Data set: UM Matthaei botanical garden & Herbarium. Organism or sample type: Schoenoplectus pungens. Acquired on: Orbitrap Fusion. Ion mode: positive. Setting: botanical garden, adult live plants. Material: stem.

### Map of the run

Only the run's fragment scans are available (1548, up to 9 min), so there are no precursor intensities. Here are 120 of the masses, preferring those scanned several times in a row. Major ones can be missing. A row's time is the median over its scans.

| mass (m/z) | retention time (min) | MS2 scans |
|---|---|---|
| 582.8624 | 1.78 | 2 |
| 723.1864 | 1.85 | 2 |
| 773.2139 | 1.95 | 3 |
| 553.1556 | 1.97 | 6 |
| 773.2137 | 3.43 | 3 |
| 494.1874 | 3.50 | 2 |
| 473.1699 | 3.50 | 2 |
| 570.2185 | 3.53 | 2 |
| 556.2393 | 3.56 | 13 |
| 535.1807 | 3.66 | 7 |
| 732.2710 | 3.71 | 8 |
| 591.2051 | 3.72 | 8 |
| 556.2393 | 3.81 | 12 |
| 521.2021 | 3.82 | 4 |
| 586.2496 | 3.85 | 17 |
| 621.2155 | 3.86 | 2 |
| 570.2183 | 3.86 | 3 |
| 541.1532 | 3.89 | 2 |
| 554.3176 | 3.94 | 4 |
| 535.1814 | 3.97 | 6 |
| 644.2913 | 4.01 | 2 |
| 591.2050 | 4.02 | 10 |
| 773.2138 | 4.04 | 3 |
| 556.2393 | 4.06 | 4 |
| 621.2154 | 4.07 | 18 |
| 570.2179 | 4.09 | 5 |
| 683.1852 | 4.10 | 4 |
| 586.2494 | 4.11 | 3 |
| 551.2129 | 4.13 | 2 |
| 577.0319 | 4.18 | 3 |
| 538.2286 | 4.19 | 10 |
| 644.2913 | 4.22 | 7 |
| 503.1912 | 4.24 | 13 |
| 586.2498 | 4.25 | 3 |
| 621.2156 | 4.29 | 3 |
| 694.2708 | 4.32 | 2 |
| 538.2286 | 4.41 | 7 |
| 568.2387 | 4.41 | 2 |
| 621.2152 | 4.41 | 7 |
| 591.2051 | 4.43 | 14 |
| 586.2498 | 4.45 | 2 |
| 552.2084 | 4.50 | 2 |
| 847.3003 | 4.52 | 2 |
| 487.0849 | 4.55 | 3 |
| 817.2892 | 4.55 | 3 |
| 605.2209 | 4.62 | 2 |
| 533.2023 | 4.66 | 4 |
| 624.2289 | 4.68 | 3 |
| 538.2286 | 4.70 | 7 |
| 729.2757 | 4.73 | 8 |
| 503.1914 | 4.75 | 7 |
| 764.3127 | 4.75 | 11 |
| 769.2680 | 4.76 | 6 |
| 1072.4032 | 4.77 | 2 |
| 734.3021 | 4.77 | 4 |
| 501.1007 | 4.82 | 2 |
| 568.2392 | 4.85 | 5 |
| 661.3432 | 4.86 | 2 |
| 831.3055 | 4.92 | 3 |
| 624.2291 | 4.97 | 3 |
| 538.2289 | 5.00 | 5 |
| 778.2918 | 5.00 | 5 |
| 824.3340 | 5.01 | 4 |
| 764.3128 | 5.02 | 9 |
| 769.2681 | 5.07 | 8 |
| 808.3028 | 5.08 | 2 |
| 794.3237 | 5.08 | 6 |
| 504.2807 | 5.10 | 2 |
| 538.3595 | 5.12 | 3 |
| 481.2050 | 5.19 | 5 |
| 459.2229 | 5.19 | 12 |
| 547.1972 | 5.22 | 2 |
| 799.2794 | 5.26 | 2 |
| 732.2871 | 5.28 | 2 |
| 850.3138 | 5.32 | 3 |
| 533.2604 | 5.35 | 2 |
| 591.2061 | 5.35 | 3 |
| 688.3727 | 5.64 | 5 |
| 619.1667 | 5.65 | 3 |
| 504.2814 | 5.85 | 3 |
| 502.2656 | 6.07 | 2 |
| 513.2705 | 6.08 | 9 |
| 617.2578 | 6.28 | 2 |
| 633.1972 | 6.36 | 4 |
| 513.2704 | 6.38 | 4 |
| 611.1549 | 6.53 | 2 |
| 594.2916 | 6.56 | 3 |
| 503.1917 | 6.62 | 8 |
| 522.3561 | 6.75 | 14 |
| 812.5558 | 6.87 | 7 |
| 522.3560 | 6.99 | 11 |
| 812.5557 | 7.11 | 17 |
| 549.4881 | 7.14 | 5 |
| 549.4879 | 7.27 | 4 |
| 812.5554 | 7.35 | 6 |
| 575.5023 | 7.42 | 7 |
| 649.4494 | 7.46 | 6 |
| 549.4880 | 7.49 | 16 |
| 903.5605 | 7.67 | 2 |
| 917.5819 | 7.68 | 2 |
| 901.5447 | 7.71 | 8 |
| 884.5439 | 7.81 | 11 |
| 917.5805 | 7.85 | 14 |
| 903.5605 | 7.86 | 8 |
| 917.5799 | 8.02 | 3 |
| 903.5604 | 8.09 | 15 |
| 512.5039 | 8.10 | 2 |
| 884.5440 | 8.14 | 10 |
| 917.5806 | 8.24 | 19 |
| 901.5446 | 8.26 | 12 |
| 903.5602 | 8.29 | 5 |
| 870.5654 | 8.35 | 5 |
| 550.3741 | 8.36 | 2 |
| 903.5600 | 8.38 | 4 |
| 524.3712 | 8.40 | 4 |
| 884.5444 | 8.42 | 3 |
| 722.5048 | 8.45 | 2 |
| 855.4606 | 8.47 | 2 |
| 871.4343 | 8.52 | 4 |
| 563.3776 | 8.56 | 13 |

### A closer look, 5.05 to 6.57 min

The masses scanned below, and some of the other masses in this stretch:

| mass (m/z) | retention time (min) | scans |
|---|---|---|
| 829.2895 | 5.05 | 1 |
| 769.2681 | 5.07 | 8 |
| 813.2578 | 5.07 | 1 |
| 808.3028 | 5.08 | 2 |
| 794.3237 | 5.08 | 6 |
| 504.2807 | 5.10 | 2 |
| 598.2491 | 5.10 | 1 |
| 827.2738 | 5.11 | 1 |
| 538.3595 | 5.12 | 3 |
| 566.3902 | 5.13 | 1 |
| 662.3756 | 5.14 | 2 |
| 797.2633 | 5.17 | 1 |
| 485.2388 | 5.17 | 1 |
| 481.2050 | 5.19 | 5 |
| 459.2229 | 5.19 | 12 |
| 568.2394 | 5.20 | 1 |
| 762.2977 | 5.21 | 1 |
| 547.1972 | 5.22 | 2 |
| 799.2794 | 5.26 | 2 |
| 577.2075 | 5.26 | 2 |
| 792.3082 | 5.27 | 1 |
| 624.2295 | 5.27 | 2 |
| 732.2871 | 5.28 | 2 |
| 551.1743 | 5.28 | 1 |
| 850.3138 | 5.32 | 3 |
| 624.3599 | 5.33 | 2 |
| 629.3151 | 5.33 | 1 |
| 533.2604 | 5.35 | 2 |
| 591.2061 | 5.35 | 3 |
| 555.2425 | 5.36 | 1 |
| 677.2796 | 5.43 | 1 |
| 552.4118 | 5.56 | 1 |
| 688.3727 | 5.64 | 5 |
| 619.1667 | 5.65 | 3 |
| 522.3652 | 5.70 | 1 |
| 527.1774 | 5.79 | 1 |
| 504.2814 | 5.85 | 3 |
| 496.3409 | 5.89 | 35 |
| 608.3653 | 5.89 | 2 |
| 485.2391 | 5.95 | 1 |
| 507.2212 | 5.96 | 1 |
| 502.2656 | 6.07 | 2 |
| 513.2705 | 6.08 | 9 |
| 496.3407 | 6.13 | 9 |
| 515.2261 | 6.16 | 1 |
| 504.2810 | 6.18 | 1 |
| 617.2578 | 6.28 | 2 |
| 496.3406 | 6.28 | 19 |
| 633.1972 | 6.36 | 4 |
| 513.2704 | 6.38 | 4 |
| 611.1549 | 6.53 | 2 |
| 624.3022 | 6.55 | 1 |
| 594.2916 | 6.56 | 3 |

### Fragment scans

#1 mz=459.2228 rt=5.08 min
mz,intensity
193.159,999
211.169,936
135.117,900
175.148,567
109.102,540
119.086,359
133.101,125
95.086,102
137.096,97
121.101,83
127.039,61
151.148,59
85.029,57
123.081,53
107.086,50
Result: [M+H]+ of C22H34O10; a weak lead is CC1=CC(=O)CC(C)(C)C1CCC(C)OC1OC(COC(=O)CC(=O)O)C(O)C(O)C1O or something close to it. Estimated probability 0.70.
Fragment ions:
211.169 C13H23O2+
193.159 C13H21O+
175.148 C13H19+
151.148 C11H19+
137.096 C9H13O+
135.117 C10H15+
133.101 C10H13+
127.039 C6H7O3+
123.081 C8H11O+
121.101 C9H13+
119.086 C9H11+
109.102 C8H13+
107.086 C8H11+
95.086 C7H11+
85.029 C4H5O2+

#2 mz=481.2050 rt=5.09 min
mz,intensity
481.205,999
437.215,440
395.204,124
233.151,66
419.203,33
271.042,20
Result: Comes out with scan 1, and the two masses fit one molecule, C22H34O10, as [M+H]+ there and [M+Na]+ here. So this ion is probably C22H34NaO10+.
Fragment ions:
481.205 C22H34NaO10+ (precursor)
437.215 C21H34NaO8+ (CO2 lost)
395.204 C19H32NaO7+ (C3H2O3 lost)
271.042 C9H12NaO8+
233.151 C13H22NaO2+
Ranked candidates for C22H34O10 [M+Na]+:
CC1=CC(=O)CC(C)(C)C1CCC(C)OC1OC(COC(=O)CC(=O)O)C(O)C(O)C1O, p=0.35
not listed, p=0.65

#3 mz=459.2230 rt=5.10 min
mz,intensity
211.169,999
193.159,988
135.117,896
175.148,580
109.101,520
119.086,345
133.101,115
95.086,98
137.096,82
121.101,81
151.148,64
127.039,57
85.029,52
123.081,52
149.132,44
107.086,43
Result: [M+H]+ of C22H34O10; a weak lead is CC1=CC(=O)CC(C)(C)C1CCC(C)OC1OC(COC(=O)CC(=O)O)C(O)C(O)C1O or something close to it. Estimated probability 0.70.
Fragment ions:
211.169 C13H23O2+
193.159 C13H21O+
175.148 C13H19+
151.148 C11H19+
149.132 C11H17+
137.096 C9H13O+
135.117 C10H15+
133.101 C10H13+
127.039 C6H7O3+
123.081 C8H11O+
121.101 C9H13+
119.086 C9H11+
109.101 C8H13+
107.086 C8H11+
95.086 C7H11+
85.029 C4H5O2+

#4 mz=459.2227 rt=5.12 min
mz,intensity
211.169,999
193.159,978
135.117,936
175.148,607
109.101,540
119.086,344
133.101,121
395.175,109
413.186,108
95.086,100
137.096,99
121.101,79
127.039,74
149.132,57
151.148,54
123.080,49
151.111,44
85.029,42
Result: [M+H]+ of C22H34O10; a weak lead is CC1=CC(=O)CC(C)(C)C1CCC(C)OC1OC(COC(=O)CC(=O)O)C(O)C(O)C1O or something close to it. Estimated probability 0.70. Likely class: Fatty Acyls.
Fragment ions:
211.169 C13H23O2+
193.159 C13H21O+
175.148 C13H19+
151.148 C11H19+
151.111 C10H15O+
149.132 C11H17+
137.096 C9H13O+
135.117 C10H15+
133.101 C10H13+
127.039 C6H7O3+
123.080 C8H11O+
121.101 C9H13+
119.086 C9H11+
109.101 C8H13+
95.086 C7H11+
85.029 C4H5O2+

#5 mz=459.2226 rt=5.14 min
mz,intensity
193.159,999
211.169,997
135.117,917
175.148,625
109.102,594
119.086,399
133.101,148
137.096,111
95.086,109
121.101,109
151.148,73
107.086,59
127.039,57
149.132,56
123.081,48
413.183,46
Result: [M+H]+ of C22H34O10; a weak lead is CC1=CC(=O)CC(C)(C)C1CCC(C)OC1OC(COC(=O)CC(=O)O)C(O)C(O)C1O or something close to it. Estimated probability 0.70. Likely class: Fatty Acyls.
Fragment ions:
413.183 C20H29O9+ (C2H6O lost)
211.169 C13H23O2+
193.159 C13H21O+
175.148 C13H19+
151.148 C11H19+
149.132 C11H17+
137.096 C9H13O+
135.117 C10H15+
133.101 C10H13+
127.039 C6H7O3+
123.081 C8H11O+
121.101 C9H13+
119.086 C9H11+
109.102 C8H13+
107.086 C8H11+
95.086 C7H11+

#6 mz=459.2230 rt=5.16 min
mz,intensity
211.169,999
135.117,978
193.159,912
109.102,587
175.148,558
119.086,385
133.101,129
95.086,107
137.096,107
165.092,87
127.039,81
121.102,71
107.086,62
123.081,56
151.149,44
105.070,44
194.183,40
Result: [M+H]+ of C22H34O10; a weak lead is CC1=CC(=O)CC(C)(C)C1CCC(C)OC1OC(COC(=O)CC(=O)O)C(O)C(O)C1O or something close to it. Estimated probability 0.70. Likely class: Fatty Acyls.
Fragment ions:
211.169 C13H23O2+
193.159 C13H21O+
175.148 C13H19+
165.092 C10H13O2+
151.149 C11H19+
137.096 C9H13O+
135.117 C10H15+
133.101 C10H13+
127.039 C6H7O3+
123.081 C8H11O+
121.102 C9H13+
119.086 C9H11+
109.102 C8H13+
107.086 C8H11+
105.070 C8H9+
95.086 C7H11+

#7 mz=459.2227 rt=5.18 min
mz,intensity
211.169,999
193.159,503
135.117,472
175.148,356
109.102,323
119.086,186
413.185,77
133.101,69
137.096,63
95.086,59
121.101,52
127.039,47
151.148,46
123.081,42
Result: [M+H]+ of C22H34O10; a weak lead is CC1=CC(=O)CC(C)(C)C1CCC(C)OC1OC(COC(=O)CC(=O)O)C(O)C(O)C1O or something close to it. Estimated probability 0.70. Likely class: Fatty Acyls.
Fragment ions:
211.169 C13H23O2+
193.159 C13H21O+
175.148 C13H19+
151.148 C11H19+
137.096 C9H13O+
135.117 C10H15+
133.101 C10H13+
127.039 C6H7O3+
123.081 C8H11O+
121.101 C9H13+
119.086 C9H11+
109.102 C8H13+
95.086 C7H11+

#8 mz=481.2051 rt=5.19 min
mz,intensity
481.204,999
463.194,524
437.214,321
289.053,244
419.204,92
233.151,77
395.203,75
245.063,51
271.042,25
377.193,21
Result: Comes out with scan 1, and together they fit one molecule, C22H34O10, as [M+H]+ there and [M+Na]+ here. So this ion is probably C22H34NaO10+.
Fragment ions:
481.204 C22H34NaO10+ (precursor)
463.194 C22H32NaO9+ (H2O lost)
437.214 C21H34NaO8+ (CO2 lost)
377.193 C19H30NaO6+
289.053 C9H14NaO9+
245.063 C8H14NaO7+
233.151 C13H22NaO2+
Ranked candidates for C22H34O10 [M+Na]+:
CC1=CC(O)CC(C)(C)C1C=CC(C)OC1OC(COC(=O)CC(=O)O)C(O)C(O)C1O (in silico), p=0.10
CC1=C(C=CC(C)O)C(C)(C)CC(OC2OC(COC(=O)CC(=O)O)C(O)C(O)C2O)C1 (in silico), p=0.04
not listed, p=0.86

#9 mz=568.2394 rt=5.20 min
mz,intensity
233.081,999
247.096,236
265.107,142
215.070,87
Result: Likely formula C27H34O12 ([M+NH4]+, ion C27H38NO12+). Estimated probability 0.99. Likely class: Lignan glycosides.
Fragment ions:
265.107 C14H17O5+
247.096 C14H15O4+
233.081 C13H13O4+

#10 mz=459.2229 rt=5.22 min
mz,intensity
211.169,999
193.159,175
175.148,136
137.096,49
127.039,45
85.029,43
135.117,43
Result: The ion is C22H35O10+. Estimated probability 1.00. Likely class: Fatty Acyls.
Fragment ions:
211.169 C13H23O2+
193.159 C13H21O+
175.148 C13H19+
137.096 C9H13O+
135.117 C10H15+
127.039 C6H7O3+
85.029 C4H5O2+

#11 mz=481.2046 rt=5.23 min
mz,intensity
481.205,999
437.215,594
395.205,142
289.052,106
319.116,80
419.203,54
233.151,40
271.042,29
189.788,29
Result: Appears at about the same time as scan 1, and the two masses fit one molecule, C22H34O10, as [M+H]+ there and [M+Na]+ here. So this ion is probably C22H34NaO10+.
Fragment ions:
481.205 C22H34NaO10+ (precursor)
437.215 C21H34NaO8+ (CO2 lost)
395.205 C19H32NaO7+ (C3H2O3 lost)
319.116 C15H20NaO6+
233.151 C13H22NaO2+
Ranked candidates for C22H34O10 [M+Na]+:
CC1=CC(=O)CC(C)(C)C1CCC(C)OC1OC(COC(=O)CC(=O)O)C(O)C(O)C1O, p=0.35
not listed, p=0.65

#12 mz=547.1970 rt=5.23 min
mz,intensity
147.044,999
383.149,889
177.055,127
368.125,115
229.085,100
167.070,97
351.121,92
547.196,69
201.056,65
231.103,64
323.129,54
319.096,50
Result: The ion is C31H31O9+. Estimated probability 0.92.
Fragment ions:
547.196 C31H31O9+ (precursor)
383.149 C22H23O6+
323.129 C20H19O4+
319.096 C20H15O4+
231.103 C14H15O3+
201.056 C12H9O3+
177.055 C10H9O3+
167.070 C9H11O3+
147.044 C9H7O2+

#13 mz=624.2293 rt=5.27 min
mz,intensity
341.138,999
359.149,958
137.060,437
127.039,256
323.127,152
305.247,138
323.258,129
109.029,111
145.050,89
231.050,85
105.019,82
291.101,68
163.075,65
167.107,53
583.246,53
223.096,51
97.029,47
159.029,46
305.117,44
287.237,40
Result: Likely formula C29H34O14 ([M+NH4]+, ion C29H38NO14+). Estimated probability 0.97.
Fragment ions:
359.149 C20H23O6+
341.138 C20H21O5+
287.237 C20H31O+
167.107 C10H15O2+
163.075 C10H11O2+
159.029 C6H7O5+
145.050 C6H9O4+
137.060 C8H9O2+
127.039 C6H7O3+
109.029 C6H5O2+
105.019 C3H5O4+
97.029 C5H5O2+

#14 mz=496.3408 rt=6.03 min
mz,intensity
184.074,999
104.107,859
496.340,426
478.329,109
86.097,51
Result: lysophosphatidylcholine; LPC 16:0; C24H50NO7P; [M+H]+. Branching and the place of the chain on the backbone are not determined.
Fragment ions:
496.340 C24H51NO7P+ (precursor)
478.329 C24H49NO6P+ (H2O lost)
184.074 C5H15NO4P+
104.107 C5H14NO+
86.097 C5H12N+

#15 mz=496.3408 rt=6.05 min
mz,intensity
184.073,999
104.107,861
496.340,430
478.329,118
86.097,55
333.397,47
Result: LPC 16:0, C24H50NO7P, [M+H]+; lysophosphatidylcholine by its class-specific fragments. The spectrum gives chain length, not branching or attachment site.
Fragment ions:
496.340 C24H51NO7P+ (precursor)
478.329 C24H49NO6P+ (H2O lost)
184.073 C5H15NO4P+
104.107 C5H14NO+
86.097 C5H12N+

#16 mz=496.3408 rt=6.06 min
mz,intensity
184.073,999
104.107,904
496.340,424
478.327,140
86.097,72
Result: lysophosphatidylcholine; LPC 16:0; C24H50NO7P; [M+H]+.
Fragment ions:
496.340 C24H51NO7P+ (precursor)
184.073 C5H15NO4P+
104.107 C5H14NO+
86.097 C5H12N+

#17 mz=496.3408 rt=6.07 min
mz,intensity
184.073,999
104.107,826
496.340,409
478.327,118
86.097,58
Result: Level 3: LPC 16:0 | C24H50NO7P | [M+H]+. The spectrum gives chain length, not branching or attachment site.
Fragment ions:
496.340 C24H51NO7P+ (precursor)
184.073 C5H15NO4P+
104.107 C5H14NO+
86.097 C5H12N+

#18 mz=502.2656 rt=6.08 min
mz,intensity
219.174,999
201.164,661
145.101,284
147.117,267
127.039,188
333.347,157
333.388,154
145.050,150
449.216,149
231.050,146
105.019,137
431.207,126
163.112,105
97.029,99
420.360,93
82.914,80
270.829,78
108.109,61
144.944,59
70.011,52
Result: Likely formula C24H36O10 ([M+NH4]+, ion C24H40NO10+). Estimated probability 0.98. Likely class: Prenol lipids.
Fragment ions:
431.207 C24H31O7+
231.050 C9H11O7+
219.174 C15H23O+
201.164 C15H21+
163.112 C11H15O+
147.117 C11H15+
145.101 C11H13+
145.050 C6H9O4+
127.039 C6H7O3+
105.019 C3H5O4+
97.029 C5H5O2+

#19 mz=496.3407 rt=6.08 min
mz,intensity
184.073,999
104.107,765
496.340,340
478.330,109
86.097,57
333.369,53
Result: Level 3: LPC 16:0 | C24H50NO7P | [M+H]+. The spectrum gives chain length, not branching or attachment site.
Fragment ions:
496.340 C24H51NO7P+ (precursor)
478.330 C24H49NO6P+ (H2O lost)
184.073 C5H15NO4P+
104.107 C5H14NO+
86.097 C5H12N+

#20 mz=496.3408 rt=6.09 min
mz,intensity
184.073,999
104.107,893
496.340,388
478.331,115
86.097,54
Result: Level 3: LPC 16:0 | C24H50NO7P | [M+H]+. Branching and the place of the chain on the backbone are not determined.
Fragment ions:
496.340 C24H51NO7P+ (precursor)
478.331 C24H49NO6P+ (H2O lost)
184.073 C5H15NO4P+
104.107 C5H14NO+
86.097 C5H12N+

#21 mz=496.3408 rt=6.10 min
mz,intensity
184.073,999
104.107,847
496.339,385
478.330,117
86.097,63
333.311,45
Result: [M+H]+ of LPC 16:0, C24H50NO7P (rule-based lipid annotation).
Fragment ions:
496.339 C24H51NO7P+ (precursor)
478.330 C24H49NO6P+ (H2O lost)
184.073 C5H15NO4P+
104.107 C5H14NO+
86.097 C5H12N+

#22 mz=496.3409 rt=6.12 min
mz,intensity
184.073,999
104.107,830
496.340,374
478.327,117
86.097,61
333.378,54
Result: Level 3: LPC 16:0 | C24H50NO7P | [M+H]+.
Fragment ions:
496.340 C24H51NO7P+ (precursor)
184.073 C5H15NO4P+
104.107 C5H14NO+
86.097 C5H12N+

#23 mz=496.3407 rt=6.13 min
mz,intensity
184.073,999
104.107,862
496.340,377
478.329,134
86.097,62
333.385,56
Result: Level 3: LPC 16:0 | C24H50NO7P | [M+H]+.
Fragment ions:
496.340 C24H51NO7P+ (precursor)
184.073 C5H15NO4P+
104.107 C5H14NO+
86.097 C5H12N+

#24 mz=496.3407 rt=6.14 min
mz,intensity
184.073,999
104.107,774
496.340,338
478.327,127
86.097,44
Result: lysophosphatidylcholine; LPC 16:0; C24H50NO7P; [M+H]+. The spectrum gives chain length, not branching or attachment site.
Fragment ions:
496.340 C24H51NO7P+ (precursor)
184.073 C5H15NO4P+
104.107 C5H14NO+
86.097 C5H12N+

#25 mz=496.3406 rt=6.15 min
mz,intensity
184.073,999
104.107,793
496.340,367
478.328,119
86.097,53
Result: Fragments are those of a lysophosphatidylcholine. Mass fits LPC 16:0, C24H50NO7P, as [M+H]+.
Fragment ions:
496.340 C24H51NO7P+ (precursor)
184.073 C5H15NO4P+
104.107 C5H14NO+
86.097 C5H12N+

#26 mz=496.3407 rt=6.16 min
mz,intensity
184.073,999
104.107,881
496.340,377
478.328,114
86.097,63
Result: [M+H]+ of LPC 16:0, C24H50NO7P (rule-based lipid annotation).
Fragment ions:
496.340 C24H51NO7P+ (precursor)
184.073 C5H15NO4P+
104.107 C5H14NO+
86.097 C5H12N+

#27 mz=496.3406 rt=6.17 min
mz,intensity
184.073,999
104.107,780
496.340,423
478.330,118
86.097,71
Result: [M+H]+ of LPC 16:0, C24H50NO7P (rule-based lipid annotation). The spectrum gives chain length, not branching or attachment site.
Fragment ions:
496.340 C24H51NO7P+ (precursor)
478.330 C24H49NO6P+ (H2O lost)
184.073 C5H15NO4P+
104.107 C5H14NO+
86.097 C5H12N+

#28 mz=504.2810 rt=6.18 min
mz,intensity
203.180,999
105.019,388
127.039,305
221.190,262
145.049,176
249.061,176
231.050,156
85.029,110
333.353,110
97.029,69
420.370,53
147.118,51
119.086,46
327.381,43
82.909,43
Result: Likely formula C24H38O10 ([M+NH4]+, ion C24H42NO10+). Estimated probability 0.95.
Fragment ions:
249.061 C9H13O8+
231.050 C9H11O7+
221.190 C15H25O+
203.180 C15H23+
147.118 C11H15+
145.049 C6H9O4+
127.039 C6H7O3+
119.086 C9H11+
105.019 C3H5O4+
97.029 C5H5O2+
85.029 C4H5O2+

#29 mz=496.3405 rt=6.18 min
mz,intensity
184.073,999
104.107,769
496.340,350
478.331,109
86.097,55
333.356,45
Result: [M+H]+ of LPC 16:0, C24H50NO7P (rule-based lipid annotation).
Fragment ions:
496.340 C24H51NO7P+ (precursor)
478.331 C24H49NO6P+ (H2O lost)
184.073 C5H15NO4P+
104.107 C5H14NO+
86.097 C5H12N+

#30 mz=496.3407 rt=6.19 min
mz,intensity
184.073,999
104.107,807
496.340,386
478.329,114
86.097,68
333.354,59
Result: lysophosphatidylcholine; LPC 16:0; C24H50NO7P; [M+H]+.
Fragment ions:
496.340 C24H51NO7P+ (precursor)
478.329 C24H49NO6P+ (H2O lost)
184.073 C5H15NO4P+
104.107 C5H14NO+
86.097 C5H12N+

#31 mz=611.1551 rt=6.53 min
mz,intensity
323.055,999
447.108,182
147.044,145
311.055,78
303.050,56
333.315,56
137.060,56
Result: Likely formula C34H26O11 ([M+H]+, ion C34H27O11+). Estimated probability 0.88.
Fragment ions:
447.108 C25H19O8+
323.055 C18H11O6+
311.055 C17H11O6+
303.050 C15H11O7+
147.044 C9H7O2+
137.060 C8H9O2+
Ranked candidates for C34H26O11 [M+H]+:
COc1cc(C2c3c(oc4cc(O)cc(O)c4c3=O)-c3cc(O)c(O)cc3C2COC(=O)C=Cc2ccc(O)cc2)ccc1O (in silico), p=0.12
COc1cc(C2c3cc(O)c(O)cc3-c3oc4cc(O)cc(O)c4c(=O)c3C2COC(=O)C=Cc2ccc(O)cc2)ccc1O (in silico), p=0.06
not listed, p=0.82

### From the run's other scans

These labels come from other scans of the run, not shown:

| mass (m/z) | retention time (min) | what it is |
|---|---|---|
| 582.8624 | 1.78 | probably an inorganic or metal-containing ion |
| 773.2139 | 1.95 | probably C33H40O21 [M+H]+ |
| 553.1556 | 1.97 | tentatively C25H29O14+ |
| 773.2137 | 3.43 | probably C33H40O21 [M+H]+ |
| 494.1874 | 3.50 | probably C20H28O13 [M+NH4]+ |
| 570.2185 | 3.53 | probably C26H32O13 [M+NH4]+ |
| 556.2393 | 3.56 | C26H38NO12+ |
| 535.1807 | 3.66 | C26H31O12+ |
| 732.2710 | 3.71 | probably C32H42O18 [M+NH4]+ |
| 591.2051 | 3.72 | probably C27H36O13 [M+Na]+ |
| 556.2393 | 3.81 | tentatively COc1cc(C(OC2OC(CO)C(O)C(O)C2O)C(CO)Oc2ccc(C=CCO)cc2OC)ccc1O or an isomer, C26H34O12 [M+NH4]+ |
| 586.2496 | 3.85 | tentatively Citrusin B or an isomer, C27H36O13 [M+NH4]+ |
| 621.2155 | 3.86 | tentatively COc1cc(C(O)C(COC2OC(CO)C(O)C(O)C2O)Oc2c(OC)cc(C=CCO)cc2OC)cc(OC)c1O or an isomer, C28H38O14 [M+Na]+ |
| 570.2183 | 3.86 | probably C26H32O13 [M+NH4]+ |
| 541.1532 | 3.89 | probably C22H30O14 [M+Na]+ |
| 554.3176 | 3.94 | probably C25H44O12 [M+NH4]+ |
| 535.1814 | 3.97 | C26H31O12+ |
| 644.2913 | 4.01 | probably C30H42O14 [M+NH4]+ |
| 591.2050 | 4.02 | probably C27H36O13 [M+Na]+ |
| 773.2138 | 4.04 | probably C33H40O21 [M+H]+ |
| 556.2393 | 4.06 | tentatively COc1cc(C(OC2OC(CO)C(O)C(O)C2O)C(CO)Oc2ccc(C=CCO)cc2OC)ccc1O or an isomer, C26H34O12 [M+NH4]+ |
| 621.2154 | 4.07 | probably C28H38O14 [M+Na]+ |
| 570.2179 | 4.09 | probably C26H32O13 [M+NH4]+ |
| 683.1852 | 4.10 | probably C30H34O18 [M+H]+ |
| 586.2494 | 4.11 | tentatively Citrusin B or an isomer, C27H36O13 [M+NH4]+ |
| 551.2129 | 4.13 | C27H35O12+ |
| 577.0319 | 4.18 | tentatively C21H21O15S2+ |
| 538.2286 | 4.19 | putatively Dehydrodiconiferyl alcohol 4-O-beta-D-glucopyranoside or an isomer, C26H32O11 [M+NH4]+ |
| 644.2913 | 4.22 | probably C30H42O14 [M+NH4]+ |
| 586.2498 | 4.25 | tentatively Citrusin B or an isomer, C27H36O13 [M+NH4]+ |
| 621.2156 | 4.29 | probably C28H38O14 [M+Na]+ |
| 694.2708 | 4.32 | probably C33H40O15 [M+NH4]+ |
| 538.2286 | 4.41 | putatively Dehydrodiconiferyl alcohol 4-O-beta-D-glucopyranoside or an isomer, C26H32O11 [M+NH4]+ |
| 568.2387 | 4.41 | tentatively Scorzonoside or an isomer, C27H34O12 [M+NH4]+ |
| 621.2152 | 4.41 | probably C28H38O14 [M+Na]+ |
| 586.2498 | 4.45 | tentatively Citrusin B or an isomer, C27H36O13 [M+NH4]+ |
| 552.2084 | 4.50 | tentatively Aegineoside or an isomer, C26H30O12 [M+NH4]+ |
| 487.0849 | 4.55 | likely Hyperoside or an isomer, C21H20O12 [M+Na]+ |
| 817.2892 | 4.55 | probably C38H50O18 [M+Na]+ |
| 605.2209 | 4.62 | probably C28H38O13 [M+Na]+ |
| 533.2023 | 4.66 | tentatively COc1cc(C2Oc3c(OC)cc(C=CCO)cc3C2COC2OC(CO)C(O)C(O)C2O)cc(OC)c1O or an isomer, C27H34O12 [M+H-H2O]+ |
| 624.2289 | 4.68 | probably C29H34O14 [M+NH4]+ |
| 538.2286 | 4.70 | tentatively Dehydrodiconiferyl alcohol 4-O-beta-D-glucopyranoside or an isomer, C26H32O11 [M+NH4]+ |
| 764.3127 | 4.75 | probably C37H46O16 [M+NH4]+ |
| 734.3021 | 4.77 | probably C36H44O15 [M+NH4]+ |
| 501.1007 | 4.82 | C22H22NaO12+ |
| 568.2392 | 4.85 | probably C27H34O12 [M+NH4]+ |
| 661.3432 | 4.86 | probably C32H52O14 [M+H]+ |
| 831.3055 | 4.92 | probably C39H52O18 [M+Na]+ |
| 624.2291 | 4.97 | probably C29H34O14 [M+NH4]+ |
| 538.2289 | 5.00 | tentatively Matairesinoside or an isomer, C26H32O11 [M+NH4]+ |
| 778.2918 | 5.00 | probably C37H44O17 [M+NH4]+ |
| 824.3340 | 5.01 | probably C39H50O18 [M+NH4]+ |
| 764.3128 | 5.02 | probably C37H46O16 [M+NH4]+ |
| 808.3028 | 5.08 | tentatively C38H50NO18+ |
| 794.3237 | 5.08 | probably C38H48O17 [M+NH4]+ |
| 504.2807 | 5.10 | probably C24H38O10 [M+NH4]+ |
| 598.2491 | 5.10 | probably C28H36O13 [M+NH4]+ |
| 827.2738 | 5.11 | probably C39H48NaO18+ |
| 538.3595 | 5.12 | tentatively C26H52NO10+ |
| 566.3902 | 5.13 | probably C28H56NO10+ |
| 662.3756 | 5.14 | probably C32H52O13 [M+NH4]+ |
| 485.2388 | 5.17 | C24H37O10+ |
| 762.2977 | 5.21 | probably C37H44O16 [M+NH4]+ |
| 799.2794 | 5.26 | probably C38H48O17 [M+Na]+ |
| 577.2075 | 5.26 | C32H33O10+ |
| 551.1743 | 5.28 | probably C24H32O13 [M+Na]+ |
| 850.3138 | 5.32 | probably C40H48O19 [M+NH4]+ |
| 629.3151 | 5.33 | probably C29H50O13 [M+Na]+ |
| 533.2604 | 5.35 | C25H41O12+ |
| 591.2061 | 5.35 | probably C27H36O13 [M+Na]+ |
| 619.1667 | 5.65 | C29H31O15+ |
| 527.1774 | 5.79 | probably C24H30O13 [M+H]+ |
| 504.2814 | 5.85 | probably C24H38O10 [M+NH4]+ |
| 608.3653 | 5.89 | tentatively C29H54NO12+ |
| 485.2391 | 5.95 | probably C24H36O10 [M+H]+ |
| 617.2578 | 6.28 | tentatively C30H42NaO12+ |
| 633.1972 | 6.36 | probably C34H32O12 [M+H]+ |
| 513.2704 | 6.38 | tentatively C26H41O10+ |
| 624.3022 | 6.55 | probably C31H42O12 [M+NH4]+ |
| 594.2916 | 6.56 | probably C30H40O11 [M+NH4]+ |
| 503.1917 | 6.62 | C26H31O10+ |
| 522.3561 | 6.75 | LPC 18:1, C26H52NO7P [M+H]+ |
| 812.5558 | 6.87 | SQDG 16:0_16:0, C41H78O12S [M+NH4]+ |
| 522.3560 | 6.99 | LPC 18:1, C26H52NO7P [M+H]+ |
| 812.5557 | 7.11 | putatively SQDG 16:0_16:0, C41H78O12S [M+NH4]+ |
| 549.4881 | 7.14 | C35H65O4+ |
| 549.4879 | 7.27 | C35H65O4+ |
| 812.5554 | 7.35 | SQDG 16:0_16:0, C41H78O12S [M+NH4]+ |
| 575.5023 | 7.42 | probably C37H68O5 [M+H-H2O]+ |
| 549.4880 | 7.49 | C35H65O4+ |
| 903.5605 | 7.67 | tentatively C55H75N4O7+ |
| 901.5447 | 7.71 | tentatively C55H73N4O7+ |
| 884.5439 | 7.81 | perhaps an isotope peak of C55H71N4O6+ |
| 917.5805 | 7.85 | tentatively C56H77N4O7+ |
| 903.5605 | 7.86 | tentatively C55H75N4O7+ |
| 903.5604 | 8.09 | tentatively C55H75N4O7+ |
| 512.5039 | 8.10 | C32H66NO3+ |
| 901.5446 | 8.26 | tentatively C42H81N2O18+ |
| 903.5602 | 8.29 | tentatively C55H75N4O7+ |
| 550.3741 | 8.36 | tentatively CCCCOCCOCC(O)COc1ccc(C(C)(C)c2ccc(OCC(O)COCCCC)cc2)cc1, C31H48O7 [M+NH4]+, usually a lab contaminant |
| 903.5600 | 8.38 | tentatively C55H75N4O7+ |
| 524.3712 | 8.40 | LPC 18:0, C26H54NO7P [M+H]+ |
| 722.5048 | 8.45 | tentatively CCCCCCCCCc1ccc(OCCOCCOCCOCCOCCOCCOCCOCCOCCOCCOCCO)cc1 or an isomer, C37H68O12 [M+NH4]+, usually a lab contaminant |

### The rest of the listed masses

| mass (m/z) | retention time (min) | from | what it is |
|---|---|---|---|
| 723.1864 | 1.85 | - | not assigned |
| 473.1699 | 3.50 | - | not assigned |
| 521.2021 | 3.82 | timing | probably [M+H-H2O]+ of the molecule that gives 556.2393 (C26H34O12) |
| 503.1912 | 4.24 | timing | probably [M+H-H2O]+ of the molecule that gives 538.2286 (C26H32O11) |
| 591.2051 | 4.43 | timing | probably [M+Na]+ of the molecule that gives 586.2498 (tentatively Citrusin B or an isomer) |
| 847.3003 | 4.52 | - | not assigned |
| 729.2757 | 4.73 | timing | probably [M+H-H2O]+ of the molecule that gives 764.3127 (C37H46O16) |
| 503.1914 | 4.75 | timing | probably [M+H-H2O]+ of the molecule that gives 538.2286 (C26H32O11) |
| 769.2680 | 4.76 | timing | probably [M+Na]+ of the molecule that gives 764.3127 (C37H46O16) |
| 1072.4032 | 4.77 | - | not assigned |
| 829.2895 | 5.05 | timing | probably [M+Na]+ of the molecule that gives 824.3340 (C39H50O18) |
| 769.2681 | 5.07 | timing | probably [M+Na]+ of the molecule that gives 764.3128 (C37H46O16) |
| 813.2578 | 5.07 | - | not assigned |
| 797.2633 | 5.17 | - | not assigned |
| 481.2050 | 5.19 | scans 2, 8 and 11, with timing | probably [M+Na]+ of the molecule that gives 459.2229 (C22H34O10) |
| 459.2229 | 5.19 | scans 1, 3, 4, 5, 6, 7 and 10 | tentatively CC1=CC(=O)CC(C)(C)C1CCC(C)OC1OC(COC(=O)CC(=O)O)C(O)C(O)C1O or an isomer, C22H34O10 [M+H]+ |
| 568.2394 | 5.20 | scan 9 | probably C27H34O12 [M+NH4]+ |
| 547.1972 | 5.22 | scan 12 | C31H31O9+ |
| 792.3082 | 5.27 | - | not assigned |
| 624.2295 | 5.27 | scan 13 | probably C29H34O14 [M+NH4]+ |
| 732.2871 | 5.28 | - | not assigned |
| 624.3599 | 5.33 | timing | probably [M+NH4]+ of the molecule that gives 629.3151 (C29H50O13) |
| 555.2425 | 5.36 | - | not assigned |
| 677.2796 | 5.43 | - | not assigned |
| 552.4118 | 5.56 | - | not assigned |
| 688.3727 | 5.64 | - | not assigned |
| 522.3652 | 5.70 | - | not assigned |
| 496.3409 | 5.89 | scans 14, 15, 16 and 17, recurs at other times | LPC 16:0, C24H50NO7P [M+H]+ (perhaps background, or a peak's tail) |
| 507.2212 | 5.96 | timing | probably [M+Na]+ of the molecule that gives 485.2391 (C24H36O10) |
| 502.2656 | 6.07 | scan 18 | probably C24H36O10 [M+NH4]+ |
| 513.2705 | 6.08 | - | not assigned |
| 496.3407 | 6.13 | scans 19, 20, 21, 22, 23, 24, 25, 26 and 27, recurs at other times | LPC 16:0, C24H50NO7P [M+H]+ (perhaps background, or a peak's tail) |
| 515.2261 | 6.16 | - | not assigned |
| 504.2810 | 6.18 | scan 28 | probably C24H38O10 [M+NH4]+ |
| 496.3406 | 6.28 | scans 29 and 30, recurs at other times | LPC 16:0, C24H50NO7P [M+H]+ (perhaps background, or a peak's tail) |
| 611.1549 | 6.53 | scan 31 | probably C34H26O11 [M+H]+ |
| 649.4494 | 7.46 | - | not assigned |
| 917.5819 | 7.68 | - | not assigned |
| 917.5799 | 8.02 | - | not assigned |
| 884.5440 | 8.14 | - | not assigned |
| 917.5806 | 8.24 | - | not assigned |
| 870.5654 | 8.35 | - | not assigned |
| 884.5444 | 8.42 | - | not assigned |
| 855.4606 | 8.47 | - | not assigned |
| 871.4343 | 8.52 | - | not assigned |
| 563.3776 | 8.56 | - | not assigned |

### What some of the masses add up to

- At 3.81 min, 2 masses probably come from one molecule, tentatively COc1cc(C(OC2OC(CO)C(O)C(O)C2O)C(CO)Oc2ccc(C=CCO)cc2OC)ccc1O or an isomer (C26H34O12): 556.2393 [M+NH4]+ and 521.2021 [M+H-H2O]+.
- At 4.19 min, 2 masses probably come from one molecule, putatively Dehydrodiconiferyl alcohol 4-O-beta-D-glucopyranoside or an isomer (C26H32O11): 538.2286 [M+NH4]+ and 503.1912 [M+H-H2O]+.
- At 4.45 min, 2 masses probably come from one molecule, tentatively Citrusin B or an isomer (C27H36O13): 586.2498 [M+NH4]+ and 591.2051 [M+Na]+.
- At 4.70 min, 2 masses probably come from one molecule, tentatively Dehydrodiconiferyl alcohol 4-O-beta-D-glucopyranoside or an isomer (C26H32O11): 538.2286 [M+NH4]+ and 503.1914 [M+H-H2O]+.
- At 4.75 min, 3 masses probably come from one molecule, C37H46O16: 764.3127 [M+NH4]+, 769.2680 [M+Na]+ and 729.2757 [M+H-H2O]+.
- At 5.01 min, 2 masses probably come from one molecule, C39H50O18: 824.3340 [M+NH4]+ and 829.2895 [M+Na]+.
- At 5.02 min, 2 masses probably come from one molecule, C37H46O16: 764.3128 [M+NH4]+ and 769.2681 [M+Na]+.
- At 5.19 min, 2 masses probably come from one molecule, tentatively CC1=CC(=O)CC(C)(C)C1CCC(C)OC1OC(COC(=O)CC(=O)O)C(O)C(O)C1O or an isomer (C22H34O10): 459.2229 [M+H]+ and 481.2050 [M+Na]+.
- At 5.33 min, 2 masses probably come from one molecule, C29H50O13: 629.3151 [M+Na]+ and 624.3599 [M+NH4]+.
- At 5.95 min, 2 masses probably come from one molecule, C24H36O10: 485.2391 [M+H]+ and 507.2212 [M+Na]+.